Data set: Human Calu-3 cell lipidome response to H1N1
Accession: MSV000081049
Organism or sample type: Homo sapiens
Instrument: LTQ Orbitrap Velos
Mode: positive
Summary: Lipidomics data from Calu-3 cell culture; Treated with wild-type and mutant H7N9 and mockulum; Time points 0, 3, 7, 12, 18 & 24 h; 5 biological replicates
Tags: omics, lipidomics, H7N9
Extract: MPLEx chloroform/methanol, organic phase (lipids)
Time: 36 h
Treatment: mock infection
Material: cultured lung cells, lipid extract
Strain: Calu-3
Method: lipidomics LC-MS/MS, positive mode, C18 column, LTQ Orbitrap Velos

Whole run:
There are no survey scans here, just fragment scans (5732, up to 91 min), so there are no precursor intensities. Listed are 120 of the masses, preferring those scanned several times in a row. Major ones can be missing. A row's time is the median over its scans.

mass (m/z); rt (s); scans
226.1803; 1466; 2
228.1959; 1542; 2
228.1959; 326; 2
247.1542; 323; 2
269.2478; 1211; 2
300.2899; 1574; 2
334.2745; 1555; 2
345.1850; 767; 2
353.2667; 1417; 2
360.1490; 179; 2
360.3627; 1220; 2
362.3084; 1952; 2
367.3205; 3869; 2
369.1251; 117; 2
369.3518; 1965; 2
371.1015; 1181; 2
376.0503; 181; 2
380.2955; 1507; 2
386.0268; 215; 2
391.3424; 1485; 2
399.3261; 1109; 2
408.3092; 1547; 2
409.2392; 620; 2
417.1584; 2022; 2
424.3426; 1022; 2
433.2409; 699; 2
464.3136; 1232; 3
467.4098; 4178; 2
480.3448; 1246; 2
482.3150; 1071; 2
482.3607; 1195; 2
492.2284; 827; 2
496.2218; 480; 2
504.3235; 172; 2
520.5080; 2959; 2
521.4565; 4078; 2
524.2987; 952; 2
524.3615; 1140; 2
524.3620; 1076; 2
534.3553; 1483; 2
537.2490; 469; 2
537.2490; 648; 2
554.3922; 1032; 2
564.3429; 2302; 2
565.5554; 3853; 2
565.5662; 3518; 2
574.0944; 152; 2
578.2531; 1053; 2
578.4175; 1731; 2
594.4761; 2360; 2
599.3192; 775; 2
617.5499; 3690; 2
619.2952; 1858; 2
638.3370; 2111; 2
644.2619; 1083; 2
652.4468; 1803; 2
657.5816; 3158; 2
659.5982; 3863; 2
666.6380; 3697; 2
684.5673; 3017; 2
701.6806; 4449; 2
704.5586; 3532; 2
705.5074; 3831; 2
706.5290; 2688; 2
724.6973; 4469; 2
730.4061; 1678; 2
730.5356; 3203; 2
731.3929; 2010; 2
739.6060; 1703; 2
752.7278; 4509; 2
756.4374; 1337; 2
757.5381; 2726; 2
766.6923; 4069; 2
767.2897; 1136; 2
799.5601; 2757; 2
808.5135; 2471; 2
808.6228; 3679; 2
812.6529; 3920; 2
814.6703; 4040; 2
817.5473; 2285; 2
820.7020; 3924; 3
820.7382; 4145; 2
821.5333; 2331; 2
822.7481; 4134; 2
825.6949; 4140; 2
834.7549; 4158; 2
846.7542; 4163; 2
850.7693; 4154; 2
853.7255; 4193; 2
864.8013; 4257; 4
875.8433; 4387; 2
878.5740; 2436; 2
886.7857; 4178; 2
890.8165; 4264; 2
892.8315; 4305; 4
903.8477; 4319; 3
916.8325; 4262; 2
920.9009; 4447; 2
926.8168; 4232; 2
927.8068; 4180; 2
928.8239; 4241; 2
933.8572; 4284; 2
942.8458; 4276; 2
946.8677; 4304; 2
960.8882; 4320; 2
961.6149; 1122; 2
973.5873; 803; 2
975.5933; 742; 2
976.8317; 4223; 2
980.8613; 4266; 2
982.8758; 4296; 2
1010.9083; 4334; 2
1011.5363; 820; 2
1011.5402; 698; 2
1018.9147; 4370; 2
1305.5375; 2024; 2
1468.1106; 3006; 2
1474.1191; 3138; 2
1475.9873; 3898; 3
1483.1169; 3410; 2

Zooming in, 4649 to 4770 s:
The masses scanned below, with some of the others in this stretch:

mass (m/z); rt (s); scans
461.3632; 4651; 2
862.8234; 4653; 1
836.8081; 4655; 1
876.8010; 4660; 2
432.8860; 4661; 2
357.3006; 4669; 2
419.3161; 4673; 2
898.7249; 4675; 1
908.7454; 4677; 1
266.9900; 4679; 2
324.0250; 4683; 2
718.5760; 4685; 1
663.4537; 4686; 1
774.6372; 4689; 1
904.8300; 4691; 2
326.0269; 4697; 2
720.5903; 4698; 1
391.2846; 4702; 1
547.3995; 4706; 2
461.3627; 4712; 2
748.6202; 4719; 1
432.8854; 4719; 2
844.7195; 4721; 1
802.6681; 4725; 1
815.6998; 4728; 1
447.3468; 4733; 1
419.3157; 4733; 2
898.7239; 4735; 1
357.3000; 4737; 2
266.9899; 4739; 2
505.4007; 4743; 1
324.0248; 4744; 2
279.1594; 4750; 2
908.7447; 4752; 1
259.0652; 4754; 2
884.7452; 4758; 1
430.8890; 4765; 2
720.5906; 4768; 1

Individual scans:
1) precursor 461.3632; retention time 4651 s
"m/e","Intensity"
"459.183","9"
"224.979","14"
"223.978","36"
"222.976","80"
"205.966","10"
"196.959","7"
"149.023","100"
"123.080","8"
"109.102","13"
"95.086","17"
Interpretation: By mass alone: 109.102 C8H13+, 95.086 C7H11+.

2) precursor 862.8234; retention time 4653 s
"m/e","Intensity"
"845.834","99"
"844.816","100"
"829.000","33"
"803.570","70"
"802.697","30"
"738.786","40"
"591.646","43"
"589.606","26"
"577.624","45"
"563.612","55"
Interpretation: Ion formula probably C55H108NO5+.

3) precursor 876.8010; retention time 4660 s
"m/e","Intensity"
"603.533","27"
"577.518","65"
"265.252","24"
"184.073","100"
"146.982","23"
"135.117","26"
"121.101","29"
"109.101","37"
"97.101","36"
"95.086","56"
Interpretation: [M+NH4]+ of TG 52:2, C55H102O6 (rule-based lipid annotation). Only the total of carbons and double bonds is known.
Annotated peaks:
95.086 = C7H11+
97.101 = C7H13+
109.101 = C8H13+
121.101 = C9H13+
135.117 = C10H15+
265.252 = C18H33O+
577.518 = C37H69O4+
603.533 = C39H71O4+

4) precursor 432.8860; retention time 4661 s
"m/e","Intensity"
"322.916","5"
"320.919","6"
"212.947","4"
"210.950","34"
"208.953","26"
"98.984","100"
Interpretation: Likely inorganic or metal-containing ion.

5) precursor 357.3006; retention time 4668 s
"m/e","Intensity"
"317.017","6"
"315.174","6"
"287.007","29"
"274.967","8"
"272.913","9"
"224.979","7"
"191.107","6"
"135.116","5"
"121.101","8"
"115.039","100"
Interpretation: Ion C21H41O4+, likely [M+H]+ of C21H40O4; structure open. Likely class: Fatty Acyls.
Possible structures for C21H40O4 [M+H]+ (probability):
5-hexadecoxy-5-oxopentanoic acid, CCCCCCCCCCCCCCCCOC(=O)CCCC(=O)O: 0.06
bis(2-ethylhexyl) pentanedioate, CCCCC(CC)COC(=O)CCCC(=O)OCC(CC)CCCC: 0.06
none of these: 0.88
Annotated peaks:
115.039 = C5H7O3+
121.101 = C9H13+
135.116 = C10H15+

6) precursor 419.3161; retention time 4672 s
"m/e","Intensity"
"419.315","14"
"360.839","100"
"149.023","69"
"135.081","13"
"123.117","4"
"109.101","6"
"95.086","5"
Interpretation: Ion C26H43O4+, likely [M+H]+ of C26H42O4; structure open.

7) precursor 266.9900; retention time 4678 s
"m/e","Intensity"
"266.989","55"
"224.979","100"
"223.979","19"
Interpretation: Likely inorganic or metal-containing ion.

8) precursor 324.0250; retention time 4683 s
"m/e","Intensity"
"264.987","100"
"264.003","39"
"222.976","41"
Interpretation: Likely inorganic or metal-containing ion. This scan alone may not settle the call.

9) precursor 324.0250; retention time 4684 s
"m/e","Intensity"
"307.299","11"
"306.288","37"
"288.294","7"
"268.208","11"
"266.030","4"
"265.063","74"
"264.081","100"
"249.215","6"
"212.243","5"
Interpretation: Likely inorganic or metal-containing ion. This scan alone may not settle the call.

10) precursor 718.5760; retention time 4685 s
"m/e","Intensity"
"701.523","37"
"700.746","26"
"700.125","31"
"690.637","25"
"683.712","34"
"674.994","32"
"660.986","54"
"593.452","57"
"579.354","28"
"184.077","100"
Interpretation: Ion formula probably C40H81NO7P+.

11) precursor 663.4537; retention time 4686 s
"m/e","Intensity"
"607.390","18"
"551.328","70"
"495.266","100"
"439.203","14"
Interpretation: Likely Tris(2,4-di-tert-butylphenyl)phosphate, CC(C)(C)c1ccc(OP(=O)(Oc2ccc(C(C)(C)C)cc2C(C)(C)C)Oc2ccc(C(C)(C)C)cc2C(C)(C)C)c(C(C)(C)C)c1 (C42H63O4P, [M+H]+). Likely class: Organic phosphoric acids and derivatives.
Possible structures for C42H63O4P [M+H]+ (probability):
Tris(2,4-di-tert-butylphenyl)phosphate, CC(C)(C)c1ccc(OP(=O)(Oc2ccc(C(C)(C)C)cc2C(C)(C)C)Oc2ccc(C(C)(C)C)cc2C(C)(C)C)c(C(C)(C)C)c1: 0.80
tris(3,5-ditert-butylphenyl) phosphate, CC(C)(C)c1cc(OP(=O)(Oc2cc(C(C)(C)C)cc(C(C)(C)C)c2)Oc2cc(C(C)(C)C)cc(C(C)(C)C)c2)cc(C(C)(C)C)c1: 0.04
none of these: 0.16
Annotated peaks:
439.203 = C26H32O4P+
495.266 = C30H40O4P+ loss of C12H24
551.328 = C34H48O4P+ loss of C8H16
607.390 = C38H56O4P+ loss of C4H8

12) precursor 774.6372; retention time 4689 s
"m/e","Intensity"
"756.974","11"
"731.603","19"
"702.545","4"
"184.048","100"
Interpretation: Ion formula probably C44H89NO7P+.

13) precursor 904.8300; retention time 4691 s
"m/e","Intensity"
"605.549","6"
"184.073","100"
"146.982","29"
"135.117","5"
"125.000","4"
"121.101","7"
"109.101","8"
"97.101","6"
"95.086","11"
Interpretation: By mass alone: 121.101 C9H13+, 109.101 C8H13+, 97.101 C7H13+, 95.086 C7H11+.

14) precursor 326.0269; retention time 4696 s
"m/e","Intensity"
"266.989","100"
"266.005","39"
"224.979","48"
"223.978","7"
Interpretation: Likely inorganic or metal-containing ion. This scan alone may not settle the call.

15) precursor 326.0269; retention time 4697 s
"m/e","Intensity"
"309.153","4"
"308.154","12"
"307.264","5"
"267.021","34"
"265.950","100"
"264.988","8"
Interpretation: Likely inorganic or metal-containing ion. This scan alone may not settle the call.

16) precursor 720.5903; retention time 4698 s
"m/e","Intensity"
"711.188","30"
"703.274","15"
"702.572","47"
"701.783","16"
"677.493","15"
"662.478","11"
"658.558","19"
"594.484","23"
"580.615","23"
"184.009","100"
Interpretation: Ion formula probably C40H83NO7P+.

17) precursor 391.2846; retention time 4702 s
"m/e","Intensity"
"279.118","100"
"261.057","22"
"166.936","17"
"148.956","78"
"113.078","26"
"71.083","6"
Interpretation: Ion formula probably C24H39O4+. This scan alone may not settle the call. Some main peaks are unassigned, so the spectrum may be mixed.

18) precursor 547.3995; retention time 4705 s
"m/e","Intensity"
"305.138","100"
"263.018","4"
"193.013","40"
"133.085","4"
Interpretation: Ion C33H55O6+, likely [M+H]+ of C33H54O6; structure open.
Possible structures for C33H54O6 [M+H]+ (probability):
Tris(2-ethylhexyl)trimellitate, CCCCC(CC)COC(=O)c1ccc(C(=O)OCC(CC)CCCC)c(C(=O)OCC(CC)CCCC)c1: 0.25
trioctyl benzene-1,2,4-tricarboxylate, CCCCCCCCOC(=O)c1ccc(C(=O)OCCCCCCCC)c(C(=O)OCCCCCCCC)c1: 0.19
tris(6-methylheptyl) benzene-1,2,4-tricarboxylate, CC(C)CCCCCOC(=O)c1ccc(C(=O)OCCCCCC(C)C)c(C(=O)OCCCCCC(C)C)c1: 0.05
none of these: 0.51
Annotated peaks:
193.013 = C9H5O5+
305.138 = C17H21O5+

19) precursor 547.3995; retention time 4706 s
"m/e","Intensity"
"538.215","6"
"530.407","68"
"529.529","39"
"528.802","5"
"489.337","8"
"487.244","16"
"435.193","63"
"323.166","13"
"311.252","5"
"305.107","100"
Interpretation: Composition C33H55O6+; not identified further. This scan alone may not settle the call. Some main peaks are unassigned, so the spectrum may be mixed.

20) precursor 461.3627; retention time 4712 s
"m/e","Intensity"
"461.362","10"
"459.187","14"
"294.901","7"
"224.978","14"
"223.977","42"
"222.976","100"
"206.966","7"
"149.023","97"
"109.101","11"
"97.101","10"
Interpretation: Ion formula probably C29H49O4+. This scan alone may not settle the call.

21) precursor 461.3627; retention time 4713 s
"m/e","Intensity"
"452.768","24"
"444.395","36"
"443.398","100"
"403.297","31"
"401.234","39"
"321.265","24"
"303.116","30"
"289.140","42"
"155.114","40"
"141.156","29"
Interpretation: Ion formula probably C29H49O4+. This scan alone may not settle the call. Some main peaks are unassigned, so the spectrum may be mixed.

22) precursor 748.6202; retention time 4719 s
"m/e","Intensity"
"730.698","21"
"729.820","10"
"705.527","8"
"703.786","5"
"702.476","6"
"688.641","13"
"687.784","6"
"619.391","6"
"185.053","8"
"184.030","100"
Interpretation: Ion formula probably C42H87NO7P+. This scan alone may not settle the call.

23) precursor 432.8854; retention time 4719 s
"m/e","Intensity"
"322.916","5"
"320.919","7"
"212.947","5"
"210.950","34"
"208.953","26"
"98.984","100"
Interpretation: Likely inorganic or metal-containing ion.

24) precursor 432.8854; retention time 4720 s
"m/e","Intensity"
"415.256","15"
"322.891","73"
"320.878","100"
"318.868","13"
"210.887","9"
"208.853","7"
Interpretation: Likely inorganic or metal-containing ion.

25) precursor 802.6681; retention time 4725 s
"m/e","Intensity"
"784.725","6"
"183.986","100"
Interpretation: Ion formula probably C46H93NO7P+. This scan alone may not settle the call. Some main peaks are unassigned, so the spectrum may be mixed.

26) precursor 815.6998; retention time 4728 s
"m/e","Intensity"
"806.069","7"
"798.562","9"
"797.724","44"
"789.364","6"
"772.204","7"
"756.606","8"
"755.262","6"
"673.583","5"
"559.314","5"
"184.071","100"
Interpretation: Ion formula probably C47H96N2O6P+.

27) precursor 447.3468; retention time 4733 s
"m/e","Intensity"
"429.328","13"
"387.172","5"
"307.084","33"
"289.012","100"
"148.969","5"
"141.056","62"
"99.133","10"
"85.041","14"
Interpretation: Ion formula probably C28H47O4+. This scan alone may not settle the call. Some main peaks are unassigned, so the spectrum may be mixed.

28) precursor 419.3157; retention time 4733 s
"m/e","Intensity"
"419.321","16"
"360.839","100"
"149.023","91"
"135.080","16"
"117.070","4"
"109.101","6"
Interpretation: Ion C26H43O4+, likely [M+H]+ of C26H42O4; structure open.
Annotated peaks:
109.101 = C8H13+
117.070 = C9H9+
135.080 = C9H11O+
149.023 = C8H5O3+

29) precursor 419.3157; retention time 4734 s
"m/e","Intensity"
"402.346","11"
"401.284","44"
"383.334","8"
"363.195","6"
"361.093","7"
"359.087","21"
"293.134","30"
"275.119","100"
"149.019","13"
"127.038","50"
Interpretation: Ion formula probably C26H43O4+. Some main peaks are unassigned, so the spectrum may be mixed.

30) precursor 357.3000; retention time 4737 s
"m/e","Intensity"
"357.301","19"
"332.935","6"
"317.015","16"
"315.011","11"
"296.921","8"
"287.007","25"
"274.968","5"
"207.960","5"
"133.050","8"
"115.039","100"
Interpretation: Ion C21H41O4+, likely [M+H]+ of C21H40O4; structure open. Likely class: Fatty Acyls.
Possible structures for C21H40O4 [M+H]+ (probability):
5-hexadecoxy-5-oxopentanoic acid, CCCCCCCCCCCCCCCCOC(=O)CCCC(=O)O: 0.13
bis(2-ethylhexyl) pentanedioate, CCCCC(CC)COC(=O)CCCC(=O)OCC(CC)CCCC: 0.07
none of these: 0.80
Annotated peaks:
115.039 = C5H7O3+
133.050 = C5H9O4+
357.301 = C21H41O4+ (precursor)

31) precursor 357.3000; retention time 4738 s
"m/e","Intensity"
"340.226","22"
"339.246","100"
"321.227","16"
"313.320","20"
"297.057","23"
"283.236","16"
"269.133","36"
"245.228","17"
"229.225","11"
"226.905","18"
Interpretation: Ion formula probably C21H41O4+. This scan alone may not settle the call.

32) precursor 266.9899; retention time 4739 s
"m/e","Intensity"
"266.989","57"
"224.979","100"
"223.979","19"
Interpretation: Likely inorganic or metal-containing ion.

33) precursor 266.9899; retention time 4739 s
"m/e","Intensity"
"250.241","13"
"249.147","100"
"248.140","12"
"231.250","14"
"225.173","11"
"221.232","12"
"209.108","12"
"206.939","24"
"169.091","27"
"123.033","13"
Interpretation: Likely inorganic or metal-containing ion. This scan alone may not settle the call.

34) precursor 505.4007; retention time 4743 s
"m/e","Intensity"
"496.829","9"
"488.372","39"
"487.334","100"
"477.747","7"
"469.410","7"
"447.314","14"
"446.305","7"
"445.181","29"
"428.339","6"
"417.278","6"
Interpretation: Ion formula probably C30H53N2O4+. This scan alone may not settle the call.

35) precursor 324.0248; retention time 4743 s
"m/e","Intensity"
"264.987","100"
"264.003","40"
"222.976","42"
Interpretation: Likely inorganic or metal-containing ion. This scan alone may not settle the call.

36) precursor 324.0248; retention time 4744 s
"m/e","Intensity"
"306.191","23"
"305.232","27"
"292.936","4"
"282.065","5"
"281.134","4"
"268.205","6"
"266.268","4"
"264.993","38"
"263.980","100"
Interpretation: Likely inorganic or metal-containing ion. This scan alone may not settle the call.

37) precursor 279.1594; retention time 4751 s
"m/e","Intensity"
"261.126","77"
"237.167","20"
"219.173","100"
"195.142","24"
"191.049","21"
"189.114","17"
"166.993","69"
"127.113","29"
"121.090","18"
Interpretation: Ion formula probably C16H23O4+.

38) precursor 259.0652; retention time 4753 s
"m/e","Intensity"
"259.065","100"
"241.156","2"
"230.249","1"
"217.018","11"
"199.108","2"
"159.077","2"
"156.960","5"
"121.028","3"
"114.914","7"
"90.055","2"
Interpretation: Neutral losses: C3H6 to 217.018.

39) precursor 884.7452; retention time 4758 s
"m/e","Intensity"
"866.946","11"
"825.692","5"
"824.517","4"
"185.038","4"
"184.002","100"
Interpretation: Ion formula probably C52H103NO7P+. This scan alone may not settle the call.

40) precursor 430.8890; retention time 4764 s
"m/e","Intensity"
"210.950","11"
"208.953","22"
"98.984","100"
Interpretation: Likely inorganic or metal-containing ion.

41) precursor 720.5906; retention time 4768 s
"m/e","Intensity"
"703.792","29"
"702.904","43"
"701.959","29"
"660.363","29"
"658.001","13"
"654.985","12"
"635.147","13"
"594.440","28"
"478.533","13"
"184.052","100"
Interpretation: Tentatively the lipid PC O-32:0 (C40H82NO7P, [M+H]+).

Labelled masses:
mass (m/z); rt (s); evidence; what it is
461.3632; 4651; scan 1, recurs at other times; unassigned (perhaps background, or a peak's tail)
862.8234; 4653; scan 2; tentatively C55H108NO5+
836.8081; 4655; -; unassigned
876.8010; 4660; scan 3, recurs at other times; TG 52:2, C55H102O6 [M+NH4]+ (perhaps background, or a peak's tail)
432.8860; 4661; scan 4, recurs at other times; probably an inorganic or metal-containing ion (perhaps background, or a peak's tail)
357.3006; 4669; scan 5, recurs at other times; probably C21H40O4 [M+H]+ (perhaps background, or a peak's tail)
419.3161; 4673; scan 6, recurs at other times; probably C26H42O4 [M+H]+ (perhaps background, or a peak's tail)
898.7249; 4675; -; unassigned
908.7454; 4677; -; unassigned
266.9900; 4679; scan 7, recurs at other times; probably an inorganic or metal-containing ion (perhaps background, or a peak's tail)
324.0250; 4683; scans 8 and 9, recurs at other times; probably an inorganic or metal-containing ion (perhaps background, or a peak's tail)
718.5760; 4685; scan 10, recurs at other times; tentatively C40H81NO7P+ (perhaps background, or a peak's tail)
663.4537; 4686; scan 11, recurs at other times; likely Tris(2,4-di-tert-butylphenyl)phosphate, C42H63O4P [M+H]+, usually a lab contaminant (perhaps background, or a peak's tail)
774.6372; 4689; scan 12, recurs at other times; tentatively C44H89NO7P+ (perhaps background, or a peak's tail)
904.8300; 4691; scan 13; unassigned
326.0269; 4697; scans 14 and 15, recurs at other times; probably an inorganic or metal-containing ion (perhaps background, or a peak's tail)
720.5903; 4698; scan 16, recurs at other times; tentatively C40H83NO7P+ (perhaps background, or a peak's tail)
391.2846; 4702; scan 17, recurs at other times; tentatively C24H39O4+ (the spectrum may be mixed) (perhaps background, or a peak's tail)
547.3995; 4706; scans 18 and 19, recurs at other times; probably C33H54O6 [M+H]+ (perhaps background, or a peak's tail)
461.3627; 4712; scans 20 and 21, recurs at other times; tentatively C29H49O4+ (perhaps background, or a peak's tail)
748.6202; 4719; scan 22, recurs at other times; tentatively C42H87NO7P+ (perhaps background, or a peak's tail)
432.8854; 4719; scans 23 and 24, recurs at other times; probably an inorganic or metal-containing ion (perhaps background, or a peak's tail)
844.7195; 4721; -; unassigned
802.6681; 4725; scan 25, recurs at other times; tentatively C46H93NO7P+ (the spectrum may be mixed) (perhaps background, or a peak's tail)
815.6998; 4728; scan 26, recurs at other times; tentatively C47H96N2O6P+ (perhaps background, or a peak's tail)
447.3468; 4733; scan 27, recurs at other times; tentatively C28H47O4+ (the spectrum may be mixed) (perhaps background, or a peak's tail)
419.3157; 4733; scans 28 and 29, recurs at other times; probably C26H42O4 [M+H]+ (perhaps background, or a peak's tail)
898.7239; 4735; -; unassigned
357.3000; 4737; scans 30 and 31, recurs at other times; probably C21H40O4 [M+H]+ (perhaps background, or a peak's tail)
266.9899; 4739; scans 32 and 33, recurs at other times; probably an inorganic or metal-containing ion (perhaps background, or a peak's tail)
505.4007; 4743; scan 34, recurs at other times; tentatively C30H53N2O4+ (perhaps background, or a peak's tail)
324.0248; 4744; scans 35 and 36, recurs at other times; probably an inorganic or metal-containing ion (perhaps background, or a peak's tail)
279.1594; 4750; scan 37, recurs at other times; tentatively C16H23O4+ (perhaps background, or a peak's tail)
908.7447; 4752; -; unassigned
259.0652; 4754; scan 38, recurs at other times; unassigned (perhaps background, or a peak's tail)
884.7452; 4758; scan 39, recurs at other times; tentatively C52H103NO7P+ (perhaps background, or a peak's tail)
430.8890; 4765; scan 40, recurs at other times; probably an inorganic or metal-containing ion (perhaps background, or a peak's tail)
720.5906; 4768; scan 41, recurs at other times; tentatively PC O-32:0, C40H82NO7P [M+H]+ (perhaps background, or a peak's tail)